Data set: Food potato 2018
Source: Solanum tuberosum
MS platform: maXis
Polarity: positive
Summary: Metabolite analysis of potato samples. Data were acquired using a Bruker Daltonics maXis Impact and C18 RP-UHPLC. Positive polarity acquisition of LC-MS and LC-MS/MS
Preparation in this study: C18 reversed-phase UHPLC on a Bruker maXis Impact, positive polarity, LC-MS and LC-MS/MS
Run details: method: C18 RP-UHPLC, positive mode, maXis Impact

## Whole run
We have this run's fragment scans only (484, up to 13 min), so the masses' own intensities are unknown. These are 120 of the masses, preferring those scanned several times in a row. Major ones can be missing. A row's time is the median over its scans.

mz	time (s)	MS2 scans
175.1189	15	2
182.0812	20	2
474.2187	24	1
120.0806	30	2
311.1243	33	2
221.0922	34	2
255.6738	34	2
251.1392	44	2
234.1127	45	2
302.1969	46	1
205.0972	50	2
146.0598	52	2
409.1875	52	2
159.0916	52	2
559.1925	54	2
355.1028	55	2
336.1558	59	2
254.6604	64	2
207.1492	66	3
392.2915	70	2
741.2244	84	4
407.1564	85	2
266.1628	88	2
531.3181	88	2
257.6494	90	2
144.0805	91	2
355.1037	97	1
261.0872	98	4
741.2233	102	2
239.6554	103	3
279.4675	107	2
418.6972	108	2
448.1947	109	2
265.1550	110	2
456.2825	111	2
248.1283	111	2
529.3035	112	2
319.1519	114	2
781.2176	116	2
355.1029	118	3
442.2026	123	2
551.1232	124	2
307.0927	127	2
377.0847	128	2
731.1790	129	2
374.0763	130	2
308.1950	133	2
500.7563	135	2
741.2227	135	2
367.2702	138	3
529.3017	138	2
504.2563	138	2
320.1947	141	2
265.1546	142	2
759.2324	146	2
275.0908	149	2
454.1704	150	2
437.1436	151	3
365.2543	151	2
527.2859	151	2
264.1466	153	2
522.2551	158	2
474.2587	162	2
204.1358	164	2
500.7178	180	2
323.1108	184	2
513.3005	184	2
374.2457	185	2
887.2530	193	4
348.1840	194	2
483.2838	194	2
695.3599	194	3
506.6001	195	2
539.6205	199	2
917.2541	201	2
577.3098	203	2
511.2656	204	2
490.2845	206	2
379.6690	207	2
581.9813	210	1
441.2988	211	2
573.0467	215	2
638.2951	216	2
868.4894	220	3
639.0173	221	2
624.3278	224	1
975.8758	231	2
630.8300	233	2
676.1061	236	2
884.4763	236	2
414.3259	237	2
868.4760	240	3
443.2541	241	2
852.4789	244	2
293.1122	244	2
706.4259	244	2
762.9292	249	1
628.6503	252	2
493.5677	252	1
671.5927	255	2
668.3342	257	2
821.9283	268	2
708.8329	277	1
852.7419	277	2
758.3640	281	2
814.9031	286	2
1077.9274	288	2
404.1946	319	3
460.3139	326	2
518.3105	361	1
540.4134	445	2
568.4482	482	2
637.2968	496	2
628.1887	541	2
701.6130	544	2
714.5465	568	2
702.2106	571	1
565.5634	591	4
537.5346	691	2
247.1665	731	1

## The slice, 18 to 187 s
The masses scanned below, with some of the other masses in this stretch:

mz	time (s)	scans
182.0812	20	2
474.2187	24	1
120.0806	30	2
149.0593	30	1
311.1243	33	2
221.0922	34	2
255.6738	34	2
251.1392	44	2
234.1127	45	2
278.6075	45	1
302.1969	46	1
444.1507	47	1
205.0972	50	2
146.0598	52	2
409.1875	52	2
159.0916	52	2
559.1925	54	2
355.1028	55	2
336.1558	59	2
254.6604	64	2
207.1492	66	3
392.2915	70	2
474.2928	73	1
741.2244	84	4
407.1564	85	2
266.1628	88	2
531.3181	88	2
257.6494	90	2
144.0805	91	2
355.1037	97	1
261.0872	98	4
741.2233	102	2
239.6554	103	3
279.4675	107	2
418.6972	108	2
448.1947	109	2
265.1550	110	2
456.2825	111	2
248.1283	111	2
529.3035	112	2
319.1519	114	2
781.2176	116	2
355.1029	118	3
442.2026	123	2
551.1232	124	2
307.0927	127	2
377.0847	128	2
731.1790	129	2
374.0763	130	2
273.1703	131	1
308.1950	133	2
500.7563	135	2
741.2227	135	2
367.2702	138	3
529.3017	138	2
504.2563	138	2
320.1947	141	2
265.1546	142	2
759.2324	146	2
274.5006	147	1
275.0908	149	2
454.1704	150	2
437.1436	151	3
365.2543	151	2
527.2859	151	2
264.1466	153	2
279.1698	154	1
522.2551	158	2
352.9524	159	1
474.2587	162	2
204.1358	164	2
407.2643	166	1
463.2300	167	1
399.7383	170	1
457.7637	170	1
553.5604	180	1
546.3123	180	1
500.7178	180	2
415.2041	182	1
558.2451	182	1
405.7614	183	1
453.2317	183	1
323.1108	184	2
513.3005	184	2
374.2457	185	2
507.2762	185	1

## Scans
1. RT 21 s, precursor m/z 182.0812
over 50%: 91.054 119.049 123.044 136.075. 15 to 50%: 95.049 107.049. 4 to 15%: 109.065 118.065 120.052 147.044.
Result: [M+H]+ of Tyrosine (C9H11NO3); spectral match. NC(Cc1ccc(O)cc1)C(=O)O. Belongs to Organic acids and derivatives / Carboxylic acids and derivatives.
Assigned peaks:
147.044: C9H7O2+
136.075: C8H10NO+ tyrosine immonium
123.044: C7H7O2+
119.049: C8H7O+
118.065: C8H8N+
109.065: C7H9O+
107.049: C7H7O+ hydroxybenzyl
95.049: C6H7O+
91.054: C7H7+ benzyl/tropylium

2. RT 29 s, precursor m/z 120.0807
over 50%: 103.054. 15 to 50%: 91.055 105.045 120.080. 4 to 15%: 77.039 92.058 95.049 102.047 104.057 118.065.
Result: The ion is C8H10N+.
Assigned peaks:
103.054: C8H7+
91.055: C7H7+
77.039: C6H5+

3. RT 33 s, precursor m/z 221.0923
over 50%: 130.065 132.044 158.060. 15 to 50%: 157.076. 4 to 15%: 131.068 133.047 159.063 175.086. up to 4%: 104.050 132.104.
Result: Likely formula C11H12N2O3 ([M+H]+, ion C11H13N2O3+).
Assigned peaks:
175.086: C10H11N2O+
158.060: C10H8NO+
157.076: C10H9N2+
132.044: C8H6NO+
130.065: C9H8N+
Ranked candidates for C11H12N2O3 [M+H]+:
Oxindolylalanine, NC(CC1C(=O)Nc2ccccc21)C(=O)O (0.39)
2-amino-3-(3-hydroxyindol-3-yl)propanoic acid, NC(CC1(O)C=Nc2ccccc21)C(=O)O (0.05)
2-(3-amino-2-oxo-3,4-dihydro-1H-quinolin-4-yl)acetic acid, NC1C(=O)Nc2ccccc2C1CC(=O)O (0.04)
NC1CC2(O)C(O)c3ccccc3N2C1=O (in silico) (0.03)
something else (0.49)

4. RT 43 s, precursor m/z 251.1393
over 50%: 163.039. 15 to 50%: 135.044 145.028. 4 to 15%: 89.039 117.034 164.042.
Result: The ion is C13H19N2O3+. Class: Cinnamic acids and derivatives.
Assigned peaks:
163.039: C9H7O3+
135.044: C8H7O2+
117.034: C8H5O+
89.039: C7H5+

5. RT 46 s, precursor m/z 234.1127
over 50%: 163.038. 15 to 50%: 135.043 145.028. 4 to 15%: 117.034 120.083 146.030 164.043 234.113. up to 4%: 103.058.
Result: The ion is C13H16NO3+. Class: Cinnamic acids and derivatives.
Assigned peaks:
234.113: C13H16NO3+ precursor
163.038: C9H7O3+
145.028: C9H5O2+
135.043: C8H7O2+
117.034: C8H5O+

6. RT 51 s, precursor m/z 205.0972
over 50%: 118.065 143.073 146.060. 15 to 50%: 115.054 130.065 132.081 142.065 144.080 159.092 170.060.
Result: Level 2: Tryptophan | C11H12N2O2 | [M+H]+ | NC(Cc1c[nH]c2ccccc12)C(=O)O.
Assigned peaks:
170.060: C11H8NO+
159.092: C10H11N2+ tryptophan immonium
146.060: C9H8NO+
144.080: C10H10N+
143.073: C10H9N+•
142.065: C10H8N+
132.081: C9H10N+
130.065: C9H8N+ indolylmethyl (quinolinium)
118.065: C8H8N+
115.054: C9H7+

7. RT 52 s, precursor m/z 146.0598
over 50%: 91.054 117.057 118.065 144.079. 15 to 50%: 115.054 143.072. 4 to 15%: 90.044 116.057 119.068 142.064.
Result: The ion is C9H8NO+. Class: Indoles and derivatives. May be an in-source fragment.
Assigned peaks:
118.065: C8H8N+
117.057: C8H7N+•
91.054: C7H7+

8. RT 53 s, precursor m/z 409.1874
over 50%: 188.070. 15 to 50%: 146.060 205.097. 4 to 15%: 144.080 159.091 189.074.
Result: Appears at about the same time as scan 6, and together they fit one molecule, C11H12N2O2, as [M+H]+ there and [2M+H]+ here. The ion is then C22H25N4O4+.
Assigned peaks:
205.097: C11H13N2O2+
188.070: C11H10NO2+
159.091: C10H11N2+
146.060: C9H8NO+
144.080: C10H10N+

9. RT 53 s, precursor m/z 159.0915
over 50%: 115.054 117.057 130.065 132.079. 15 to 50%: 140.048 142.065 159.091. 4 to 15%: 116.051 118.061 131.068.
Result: Likely formula C10H10N2 ([M+H]+, ion C10H11N2+). Class: Indoles and derivatives.
Assigned peaks:
159.091: C10H11N2+ precursor
142.065: C10H8N+
132.079: C9H10N+
130.065: C9H8N+
117.057: C8H7N+•
115.054: C9H7+
Ranked candidates for C10H10N2 [M+H]+:
1,2,3,4-tetrahydropyrrolo[2,3-b]indole, c1ccc2c3c([nH]c2c1)NCC3 (0.39)
3-(aziridin-2-yl)-1H-indole, c1ccc2c(C3CN3)c[nH]c2c1 (0.10)
2-(1H-indol-3-yl)ethanimine, N=CCc1c[nH]c2ccccc12 (0.06)
something else (0.45)

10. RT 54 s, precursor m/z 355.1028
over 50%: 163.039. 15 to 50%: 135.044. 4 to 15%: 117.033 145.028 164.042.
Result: [M+H]+, C16H18O9, Oc1cc(C=CC(=O)OC2CC(O)(C(=O)O)CC(O)C2O)ccc1O, Chlorogenic Acid [level 2] Ambiguous: Cryptochlorogenic acid (O=C(C=Cc1ccc(O)c(O)c1)OC1C(O)CC(O)(C(=O)O)CC1O) fits too. (Organic oxygen compounds > Organooxygen compounds).
Assigned peaks:
163.039: C9H7O3+
145.028: C9H5O2+
135.044: C8H7O2+
117.033: C8H5O+

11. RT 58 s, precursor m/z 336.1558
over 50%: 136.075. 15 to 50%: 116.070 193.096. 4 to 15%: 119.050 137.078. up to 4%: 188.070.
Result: Likely formula C16H21N3O5 ([M+H]+, ion C16H22N3O5+). Class: Carboxylic acids and derivatives.
Assigned peaks:
193.096: C10H13N2O2+
136.075: C8H10NO+
119.050: C8H7O+
116.070: C5H10NO2+
Ranked candidates for C16H21N3O5 [M+H]+:
Gly-Tyr-Pro, NCC(=O)NC(Cc1ccc(O)cc1)C(=O)N1CCCC1C(=O)O (0.43)
Tyr-Gly-Pro, NC(Cc1ccc(O)cc1)C(=O)NCC(=O)N1CCCC1C(=O)O (0.05)
something else (0.52)

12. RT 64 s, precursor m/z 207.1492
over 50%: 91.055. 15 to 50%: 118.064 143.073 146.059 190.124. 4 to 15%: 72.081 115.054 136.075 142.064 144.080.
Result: Likely formula C12H18N2O ([M+H]+, ion C12H19N2O+). Class: Benzene and substituted derivatives.
Assigned peaks:
190.124: C12H16NO+
144.080: C10H10N+
143.073: C10H9N+•
136.075: C8H10NO+
118.064: C8H8N+
115.054: C9H7+
91.055: C7H7+
72.081: C4H10N+
Ranked candidates for C12H18N2O [M+H]+:
N-(4-aminobutyl)-2-phenylacetamide, NCCCCNC(=O)Cc1ccccc1 (in silico) (0.21)
something else (0.79)

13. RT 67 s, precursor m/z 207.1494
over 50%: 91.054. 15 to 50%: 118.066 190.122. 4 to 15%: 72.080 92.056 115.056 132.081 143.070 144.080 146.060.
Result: Likely formula C12H18N2O ([M+H]+, ion C12H19N2O+). Class: Benzene and substituted derivatives.
Assigned peaks:
190.122: C12H16NO+
144.080: C10H10N+
132.081: C9H10N+
118.066: C8H8N+
91.054: C7H7+
72.080: C4H10N+
Ranked candidates for C12H18N2O [M+H]+:
N-(4-aminobutyl)-2-phenylacetamide, NCCCCNC(=O)Cc1ccccc1 (in silico) (0.21)
something else (0.79)

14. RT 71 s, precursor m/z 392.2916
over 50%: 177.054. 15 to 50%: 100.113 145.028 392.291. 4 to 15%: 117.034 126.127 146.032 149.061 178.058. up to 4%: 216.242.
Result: Likely formula C22H37N3O3 ([M+H]+, ion C22H38N3O3+).
Assigned peaks:
392.291: C22H38N3O3+ precursor
177.054: C10H9O3+
145.028: C9H5O2+
126.127: C8H16N+
117.034: C8H5O+
100.113: C6H14N+
Ranked candidates for C22H37N3O3 [M+H]+:
COc1cc(C=CC(=O)N(CCCCN(C)C)CCCCN(C)C)ccc1O (in silico) (0.21)
something else (0.79)

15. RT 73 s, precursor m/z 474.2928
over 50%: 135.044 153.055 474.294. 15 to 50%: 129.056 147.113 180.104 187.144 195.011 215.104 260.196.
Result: Likely formula C21H39N5O7 ([M+H]+, ion C21H40N5O7+). This scan alone may not settle the call.
Assigned peaks:
474.294: C21H40N5O7+ precursor
260.196: C12H26N3O3+
215.104: C12H13N3O+•
187.144: C9H19N2O2+
153.055: C8H9O3+
147.113: C6H15N2O2+
135.044: C8H7O2+

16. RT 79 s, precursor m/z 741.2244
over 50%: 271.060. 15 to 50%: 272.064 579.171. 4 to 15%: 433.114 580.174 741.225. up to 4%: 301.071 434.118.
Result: The ion is C33H41O19+. Class: Flavonoids.
Assigned peaks:
741.225: C33H41O19+ precursor
579.171: C27H31O14+
433.114: C21H21O10+
271.060: C15H11O5+
Ranked candidates:
Pelargonidin 3-robinobioside-5-glucoside, CC1OC(OCC2OC(Oc3cc4c(OC5OC(CO)C(O)C(O)C5O)cc(O)cc4[o+]c3-c3ccc(O)cc3)C(O)C(O)C2O)C(O)C(O)C1O as [M]+ (0.15)
CC1OC(OC2C(Oc3cc(O)c4c(=O)cc(-c5ccc(OC6OC(CO)C(O)C(O)C6O)cc5)oc4c3)OC(CO)C(O)C2O)C(O)C(O)C1O as [M+H]+ (0.06)
CC1OC(OCC2OC(Oc3cc4c(O)cc(OC5OC(CO)C(O)C(O)C5O)cc4[o+]c3-c3ccc(O)cc3)C(O)C(O)C2O)C(O)C(O)C1O as [M]+ (0.03)
something else (0.76)

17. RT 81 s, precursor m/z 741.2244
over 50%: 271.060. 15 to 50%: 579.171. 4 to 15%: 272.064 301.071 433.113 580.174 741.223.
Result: The ion is C33H41O19+. Class: Flavonoids.
Assigned peaks:
741.223: C33H41O19+ precursor
579.171: C27H31O14+
433.113: C21H21O10+
301.071: C16H13O6+
271.060: C15H11O5+
Ranked candidates:
Pelargonidin 3-robinobioside-5-glucoside, CC1OC(OCC2OC(Oc3cc4c(OC5OC(CO)C(O)C(O)C5O)cc(O)cc4[o+]c3-c3ccc(O)cc3)C(O)C(O)C2O)C(O)C(O)C1O as [M]+ (0.15)
CC1OC(OC2C(Oc3cc(O)c4c(=O)cc(-c5ccc(OC6OC(CO)C(O)C(O)C6O)cc5)oc4c3)OC(CO)C(O)C2O)C(O)C(O)C1O as [M+H]+ (0.06)
CC1OC(OCC2OC(Oc3cc4c(O)cc(OC5OC(CO)C(O)C(O)C5O)cc4[o+]c3-c3ccc(O)cc3)C(O)C(O)C2O)C(O)C(O)C1O as [M]+ (0.03)
something else (0.76)

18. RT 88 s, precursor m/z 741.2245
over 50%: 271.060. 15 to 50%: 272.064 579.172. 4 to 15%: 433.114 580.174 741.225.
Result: The ion is C33H41O19+. Class: Flavonoids.
Assigned peaks:
741.225: C33H41O19+ precursor
579.172: C27H31O14+
433.114: C21H21O10+
271.060: C15H11O5+
Ranked candidates:
Pelargonidin 3-robinobioside-5-glucoside, CC1OC(OCC2OC(Oc3cc4c(OC5OC(CO)C(O)C(O)C5O)cc(O)cc4[o+]c3-c3ccc(O)cc3)C(O)C(O)C2O)C(O)C(O)C1O as [M]+ (0.15)
CC1OC(OC2C(Oc3cc(O)c4c(=O)cc(-c5ccc(OC6OC(CO)C(O)C(O)C6O)cc5)oc4c3)OC(CO)C(O)C2O)C(O)C(O)C1O as [M+H]+ (0.06)
CC1OC(OCC2OC(Oc3cc4c(O)cc(OC5OC(CO)C(O)C(O)C5O)cc4[o+]c3-c3ccc(O)cc3)C(O)C(O)C2O)C(O)C(O)C1O as [M]+ (0.03)
something else (0.76)

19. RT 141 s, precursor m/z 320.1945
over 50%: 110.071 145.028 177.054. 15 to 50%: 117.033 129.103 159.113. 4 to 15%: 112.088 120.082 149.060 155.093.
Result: Tentative composition C15H27N3NaO3+. This ion alone may not settle the call.
Assigned peaks:
149.060: C9H9O2+
145.028: C9H5O2+
117.033: C8H5O+
110.071: C5H8N3+

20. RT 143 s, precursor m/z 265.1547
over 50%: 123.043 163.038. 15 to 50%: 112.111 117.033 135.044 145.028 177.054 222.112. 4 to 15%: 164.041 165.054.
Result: Likely formula C14H20N2O3 ([M+H]+, ion C14H21N2O3+).
Assigned peaks:
222.112: C12H16NO3+
177.054: C10H9O3+
165.054: C9H9O3+
163.038: C9H7O3+
145.028: C9H5O2+
135.044: C8H7O2+
123.043: C7H7O2+
117.033: C8H5O+
112.111: C7H14N+
Ranked candidates for C14H20N2O3 [M+H]+:
N-(5-aminopentyl)-3-(3,4-dihydroxyphenyl)prop-2-enamide, NCCCCCNC(=O)C=Cc1ccc(O)c(O)c1 (in silico) (0.15)
something else (0.85)

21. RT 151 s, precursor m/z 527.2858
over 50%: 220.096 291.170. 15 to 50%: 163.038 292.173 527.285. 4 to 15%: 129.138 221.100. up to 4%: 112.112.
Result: [M+H]+ of C28H38N4O6; best candidate, uncertain: O=C(C=Cc1ccc(O)c(O)c1)NCCCNCCCCNCCCNC(=O)C=Cc1ccc(O)c(O)c1. Class: Cinnamic acids and derivatives.
Assigned peaks:
527.285: C28H39N4O6+ precursor
291.170: C16H23N2O3+
220.096: C12H14NO3+
163.038: C9H7O3+
129.138: C7H17N2+
Ranked candidates for C28H38N4O6 [M+H]+:
O=C(C=Cc1ccc(O)c(O)c1)NCCCNCCCCNCCCNC(=O)C=Cc1ccc(O)c(O)c1 (0.64)
NCCCNCCCCN(CCCNC(=O)C=Cc1ccc(O)c(O)c1)C(=O)C=Cc1ccc(O)c(O)c1 (0.04)
NCCCN(CCCCN(CCCN)C(=O)C=Cc1ccc(O)c(O)c1)C(=O)C=Cc1ccc(O)c(O)c1 (0.04)
something else (0.28)

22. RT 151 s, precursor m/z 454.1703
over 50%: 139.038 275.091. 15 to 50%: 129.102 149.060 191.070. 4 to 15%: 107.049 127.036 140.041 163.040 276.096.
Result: [M+NH4]+ of C21H24O10; probably OCC1OC(Oc2cc(O)c3c(c2)OC(c2ccc(O)cc2)C(O)C3)C(O)C(O)C1O or a near isomer. Class: Flavonoids.
Assigned peaks:
275.091: C15H15O5+
191.070: C11H11O3+
149.060: C9H9O2+
139.038: C7H7O3+
107.049: C7H7O+
Ranked candidates for C21H24O10 [M+NH4]+:
OCC1OC(Oc2cc(O)c3c(c2)OC(c2ccc(O)cc2)C(O)C3)C(O)C(O)C1O (0.24)
O=C(Cc1ccc(O)cc1)Cc1c(O)cc(O)cc1OC1OC(CO)C(O)C(O)C1O (0.04)
something else (0.72)

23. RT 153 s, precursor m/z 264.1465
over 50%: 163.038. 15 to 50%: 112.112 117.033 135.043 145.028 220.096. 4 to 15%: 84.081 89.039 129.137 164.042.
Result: Fragments with one fitting formula: 112.112 C7H14N+, 89.039 C7H5+, 84.081 C5H10N+.

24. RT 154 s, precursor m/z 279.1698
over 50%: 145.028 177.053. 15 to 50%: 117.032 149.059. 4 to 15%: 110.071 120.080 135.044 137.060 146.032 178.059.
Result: Likely Feruloylcadaverine, COc1cc(C=CC(=O)NCCCCCN)ccc1O (C15H22N2O3, [M+H]+). Class: Cinnamic acids and derivatives.
Assigned peaks:
177.053: C10H9O3+ feruloyl acylium
149.059: C9H9O2+
145.028: C9H5O2+
137.060: C8H9O2+
135.044: C8H7O2+
Ranked candidates for C15H22N2O3 [M+H]+:
Feruloylcadaverine, COc1cc(C=CC(=O)NCCCCCN)ccc1O (0.71)
something else (0.29)

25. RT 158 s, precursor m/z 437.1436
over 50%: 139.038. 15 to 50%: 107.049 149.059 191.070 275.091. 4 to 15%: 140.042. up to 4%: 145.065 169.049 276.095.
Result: Comes out with scan 22, and together they fit one molecule, C21H24O10, as [M+NH4]+ there and [M+H]+ here. [M+H]+ of C21H24O10; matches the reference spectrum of OCC1OC(Oc2cc(O)c3c(c2)OC(c2ccc(O)cc2)C(O)C3)C(O)C(O)C1O. No standard was run, so an isomer is possible. Belongs to Phenylpropanoids and polyketides / Flavonoids.
Assigned peaks:
275.091: C15H15O5+
191.070: C11H11O3+
169.049: C8H9O4+
149.059: C9H9O2+
145.065: C10H9O+
139.038: C7H7O3+
107.049: C7H7O+

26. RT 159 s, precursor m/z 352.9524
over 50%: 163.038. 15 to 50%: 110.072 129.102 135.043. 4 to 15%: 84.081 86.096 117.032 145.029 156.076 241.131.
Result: Fragments with one fitting formula: 86.096 C5H12N+, 84.081 C5H10N+.

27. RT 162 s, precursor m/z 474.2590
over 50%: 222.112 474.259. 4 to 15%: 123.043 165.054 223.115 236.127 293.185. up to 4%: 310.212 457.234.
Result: Likely Di-dihydrocaffeoyl spermidine, O=C(CCc1ccc(O)c(O)c1)NCCCCNCCCNC(=O)CCc1ccc(O)c(O)c1 (C25H35N3O6, [M+H]+). Class: Phenols.
Assigned peaks:
474.259: C25H36N3O6+ precursor
293.185: C16H25N2O3+
236.127: C13H18NO3+
222.112: C12H16NO3+
165.054: C9H9O3+
123.043: C7H7O2+
Ranked candidates for C25H35N3O6 [M+H]+:
Di-dihydrocaffeoyl spermidine, O=C(CCc1ccc(O)c(O)c1)NCCCCNCCCNC(=O)CCc1ccc(O)c(O)c1 (0.81)
NCCCCN(CCCNC(=O)CCc1ccc(O)c(O)c1)C(=O)CCc1ccc(O)c(O)c1 (0.06)
NCCCNCCCCN(C(=O)CCc1ccc(O)c(O)c1)C(=O)CCc1ccc(O)c(O)c1 (0.03)
NCCCN(CCCCNC(=O)CCc1ccc(O)c(O)c1)C(=O)CCc1ccc(O)c(O)c1 (0.03)
something else (0.07)

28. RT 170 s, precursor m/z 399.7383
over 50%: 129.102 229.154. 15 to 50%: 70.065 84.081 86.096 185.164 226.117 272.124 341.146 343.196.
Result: Fragments with one fitting formula: 86.096 C5H12N+, 84.081 C5H10N+, 70.065 C4H8N+.

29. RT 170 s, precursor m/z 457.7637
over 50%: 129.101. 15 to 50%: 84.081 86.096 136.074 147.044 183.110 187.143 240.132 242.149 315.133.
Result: Fragments with one fitting formula: 86.096 C5H12N+, 84.081 C5H10N+.

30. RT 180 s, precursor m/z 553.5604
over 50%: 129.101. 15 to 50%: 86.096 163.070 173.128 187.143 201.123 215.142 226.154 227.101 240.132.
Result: Fragments with one fitting formula: 86.096 C5H12N+.

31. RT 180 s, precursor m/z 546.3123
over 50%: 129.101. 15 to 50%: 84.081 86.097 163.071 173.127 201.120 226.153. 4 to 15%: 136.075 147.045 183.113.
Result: Fragments with one fitting formula: 86.097 C5H12N+, 84.081 C5H10N+.

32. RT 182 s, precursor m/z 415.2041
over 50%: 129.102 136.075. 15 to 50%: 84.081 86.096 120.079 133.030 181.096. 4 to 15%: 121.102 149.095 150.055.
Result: Fragments with one fitting formula: 121.102 C9H13+, 86.096 C5H12N+, 84.081 C5H10N+.

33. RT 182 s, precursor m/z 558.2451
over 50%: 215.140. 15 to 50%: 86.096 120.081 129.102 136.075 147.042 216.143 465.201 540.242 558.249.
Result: Fragments with one fitting formula: 86.096 C5H12N+.

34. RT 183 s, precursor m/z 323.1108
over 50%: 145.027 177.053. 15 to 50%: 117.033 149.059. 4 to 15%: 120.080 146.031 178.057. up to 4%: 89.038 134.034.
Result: Tentatively COc1cc(C=CC(=O)OC2C(C)OC(O)C(O)C2O)ccc1O or a related isomer (C16H20O8, [M+H-H2O]+). Class: Cinnamic acids and derivatives. This scan alone may not settle the call.
Assigned peaks:
177.053: C10H9O3+
149.059: C9H9O2+
145.027: C9H5O2+
117.033: C8H5O+
Ranked candidates for C16H20O8 [M+H-H2O]+:
COc1cc(C=CC(=O)OC2C(C)OC(O)C(O)C2O)ccc1O (0.33)
COc1cc(C=CC(=O)OC2C(O)C(C)OC(O)C2O)ccc1O (0.05)
COc1cc(C=CC(=O)OC2C(O)OC(C)C(O)C2O)ccc1O (0.05)
something else (0.57)

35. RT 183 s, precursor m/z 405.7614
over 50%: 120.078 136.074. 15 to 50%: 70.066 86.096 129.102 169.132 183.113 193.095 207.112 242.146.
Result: Fragments with one fitting formula: 86.096 C5H12N+, 70.066 C4H8N+.

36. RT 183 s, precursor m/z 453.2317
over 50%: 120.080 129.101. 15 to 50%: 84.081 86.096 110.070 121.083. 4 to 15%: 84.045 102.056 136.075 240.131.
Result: Fragments with one fitting formula: 86.096 C5H12N+, 84.081 C5H10N+, 84.045 C4H6NO+.

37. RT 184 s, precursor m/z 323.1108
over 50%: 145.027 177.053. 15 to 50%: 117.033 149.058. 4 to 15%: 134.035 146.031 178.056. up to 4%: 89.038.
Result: Likely formula C16H18O7 ([M+H]+, ion C16H19O7+). This scan alone may not settle the call.
Assigned peaks:
177.053: C10H9O3+
145.027: C9H5O2+
117.033: C8H5O+

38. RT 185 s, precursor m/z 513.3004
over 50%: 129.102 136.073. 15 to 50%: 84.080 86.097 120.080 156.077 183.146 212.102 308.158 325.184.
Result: Likely formula C23H40N6O7 ([M+H]+, ion C23H41N6O7+). This scan alone may not settle the call.
Assigned peaks:
212.102: C9H14N3O3+
156.077: C6H10N3O2+
86.097: C5H12N+
84.080: C5H10N+

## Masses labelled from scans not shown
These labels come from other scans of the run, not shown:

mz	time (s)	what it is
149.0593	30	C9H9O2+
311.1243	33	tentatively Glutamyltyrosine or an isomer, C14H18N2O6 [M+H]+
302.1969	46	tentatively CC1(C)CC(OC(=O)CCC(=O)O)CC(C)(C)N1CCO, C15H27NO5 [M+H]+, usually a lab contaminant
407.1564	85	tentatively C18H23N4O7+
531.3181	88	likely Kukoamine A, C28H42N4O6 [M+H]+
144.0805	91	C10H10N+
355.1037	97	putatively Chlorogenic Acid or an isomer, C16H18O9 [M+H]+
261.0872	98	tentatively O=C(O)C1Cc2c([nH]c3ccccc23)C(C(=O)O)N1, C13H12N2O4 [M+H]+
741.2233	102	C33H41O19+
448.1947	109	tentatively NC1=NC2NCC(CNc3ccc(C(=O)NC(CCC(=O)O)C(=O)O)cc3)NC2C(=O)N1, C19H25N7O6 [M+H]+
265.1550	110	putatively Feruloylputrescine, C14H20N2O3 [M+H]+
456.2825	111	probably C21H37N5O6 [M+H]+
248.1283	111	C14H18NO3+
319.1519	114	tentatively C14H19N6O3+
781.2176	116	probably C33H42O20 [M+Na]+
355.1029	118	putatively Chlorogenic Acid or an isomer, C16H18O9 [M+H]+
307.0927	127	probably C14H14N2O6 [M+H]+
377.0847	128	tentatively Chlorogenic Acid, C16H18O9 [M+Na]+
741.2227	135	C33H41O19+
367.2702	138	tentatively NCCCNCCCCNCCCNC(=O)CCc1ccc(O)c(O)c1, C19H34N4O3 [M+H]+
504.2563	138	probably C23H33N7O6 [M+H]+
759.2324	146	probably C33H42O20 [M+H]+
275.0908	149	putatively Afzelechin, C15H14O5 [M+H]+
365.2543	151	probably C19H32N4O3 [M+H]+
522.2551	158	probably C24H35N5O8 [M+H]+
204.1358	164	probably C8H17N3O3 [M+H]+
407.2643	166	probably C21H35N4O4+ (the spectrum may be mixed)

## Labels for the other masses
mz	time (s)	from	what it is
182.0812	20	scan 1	putatively Tyrosine, C9H11NO3 [M+H]+
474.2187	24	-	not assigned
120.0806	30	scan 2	C8H10N+
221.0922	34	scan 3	probably C11H12N2O3 [M+H]+
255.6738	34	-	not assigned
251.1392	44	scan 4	C13H19N2O3+
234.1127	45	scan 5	C13H16NO3+
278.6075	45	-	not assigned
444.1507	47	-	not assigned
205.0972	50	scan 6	putatively Tryptophan, C11H12N2O2 [M+H]+
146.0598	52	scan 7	C9H8NO+
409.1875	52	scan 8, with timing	probably [2M+H]+ of the molecule that gives 205.0972 (putatively Tryptophan)
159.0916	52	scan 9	probably C10H10N2 [M+H]+
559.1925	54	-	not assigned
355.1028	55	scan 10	putatively Chlorogenic Acid or an isomer, C16H18O9 [M+H]+
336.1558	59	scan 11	probably C16H21N3O5 [M+H]+
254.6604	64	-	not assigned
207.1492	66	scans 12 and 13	probably C12H18N2O [M+H]+
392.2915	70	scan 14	probably C22H37N3O3 [M+H]+
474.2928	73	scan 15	probably C21H39N5O7 [M+H]+
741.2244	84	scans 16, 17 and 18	C33H41O19+
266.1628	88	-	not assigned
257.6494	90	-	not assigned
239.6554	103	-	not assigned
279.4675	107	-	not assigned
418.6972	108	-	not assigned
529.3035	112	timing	probably [2M+H]+ of the molecule that gives 265.1550 (putatively Feruloylputrescine)
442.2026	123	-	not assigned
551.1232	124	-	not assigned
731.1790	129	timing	probably [2M+Na]+ of the molecule that gives 377.0847 (tentatively Chlorogenic Acid)
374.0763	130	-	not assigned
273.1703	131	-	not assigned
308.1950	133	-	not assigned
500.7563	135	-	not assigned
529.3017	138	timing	probably [2M+H]+ of the molecule that gives 265.1546 (C14H20N2O3)
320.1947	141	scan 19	tentatively C15H27N3NaO3+
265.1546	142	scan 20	probably C14H20N2O3 [M+H]+
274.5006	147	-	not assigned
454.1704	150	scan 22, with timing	probably [M+NH4]+ of the molecule that gives 437.1436 (C21H24O10)
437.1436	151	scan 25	putatively OCC1OC(Oc2cc(O)c3c(c2)OC(c2ccc(O)cc2)C(O)C3)C(O)C(O)C1O or an isomer, C21H24O10 [M+H]+
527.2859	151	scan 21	tentatively O=C(C=Cc1ccc(O)c(O)c1)NCCCNCCCCNCCCNC(=O)C=Cc1ccc(O)c(O)c1, C28H38N4O6 [M+H]+
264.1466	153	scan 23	not assigned
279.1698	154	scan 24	likely Feruloylcadaverine, C15H22N2O3 [M+H]+
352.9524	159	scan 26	not assigned
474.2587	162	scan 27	likely Di-dihydrocaffeoyl spermidine, C25H35N3O6 [M+H]+
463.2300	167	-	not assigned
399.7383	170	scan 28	not assigned
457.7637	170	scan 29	not assigned
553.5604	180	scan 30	not assigned
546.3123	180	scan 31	not assigned
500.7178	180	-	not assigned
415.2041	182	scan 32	not assigned
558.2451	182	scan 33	not assigned
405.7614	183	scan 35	not assigned
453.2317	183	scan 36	not assigned
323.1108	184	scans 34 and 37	tentatively COc1cc(C=CC(=O)OC2C(C)OC(O)C(O)C2O)ccc1O or an isomer, C16H20O8 [M+H-H2O]+
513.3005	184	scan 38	probably C23H40N6O7 [M+H]+
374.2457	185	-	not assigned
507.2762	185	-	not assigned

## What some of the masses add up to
- At 50 s, 2 masses probably come from one molecule, putatively Tryptophan (C11H12N2O2): 205.0972 [M+H]+ and 409.1875 [2M+H]+.
- At 110 s, 2 masses probably come from one molecule, putatively Feruloylputrescine (C14H20N2O3): 265.1550 [M+H]+ and 529.3035 [2M+H]+.
- At 128 s, 2 masses probably come from one molecule, tentatively Chlorogenic Acid (C16H18O9): 377.0847 [M+Na]+ and 731.1790 [2M+Na]+.
- At 142 s, 2 masses probably come from one molecule, C14H20N2O3: 265.1546 [M+H]+ and 529.3017 [2M+H]+.
- At 151 s, 2 masses probably come from one molecule, putatively OCC1OC(Oc2cc(O)c3c(c2)OC(c2ccc(O)cc2)C(O)C3)C(O)C(O)C1O or an isomer (C21H24O10): 437.1436 [M+H]+ and 454.1704 [M+NH4]+.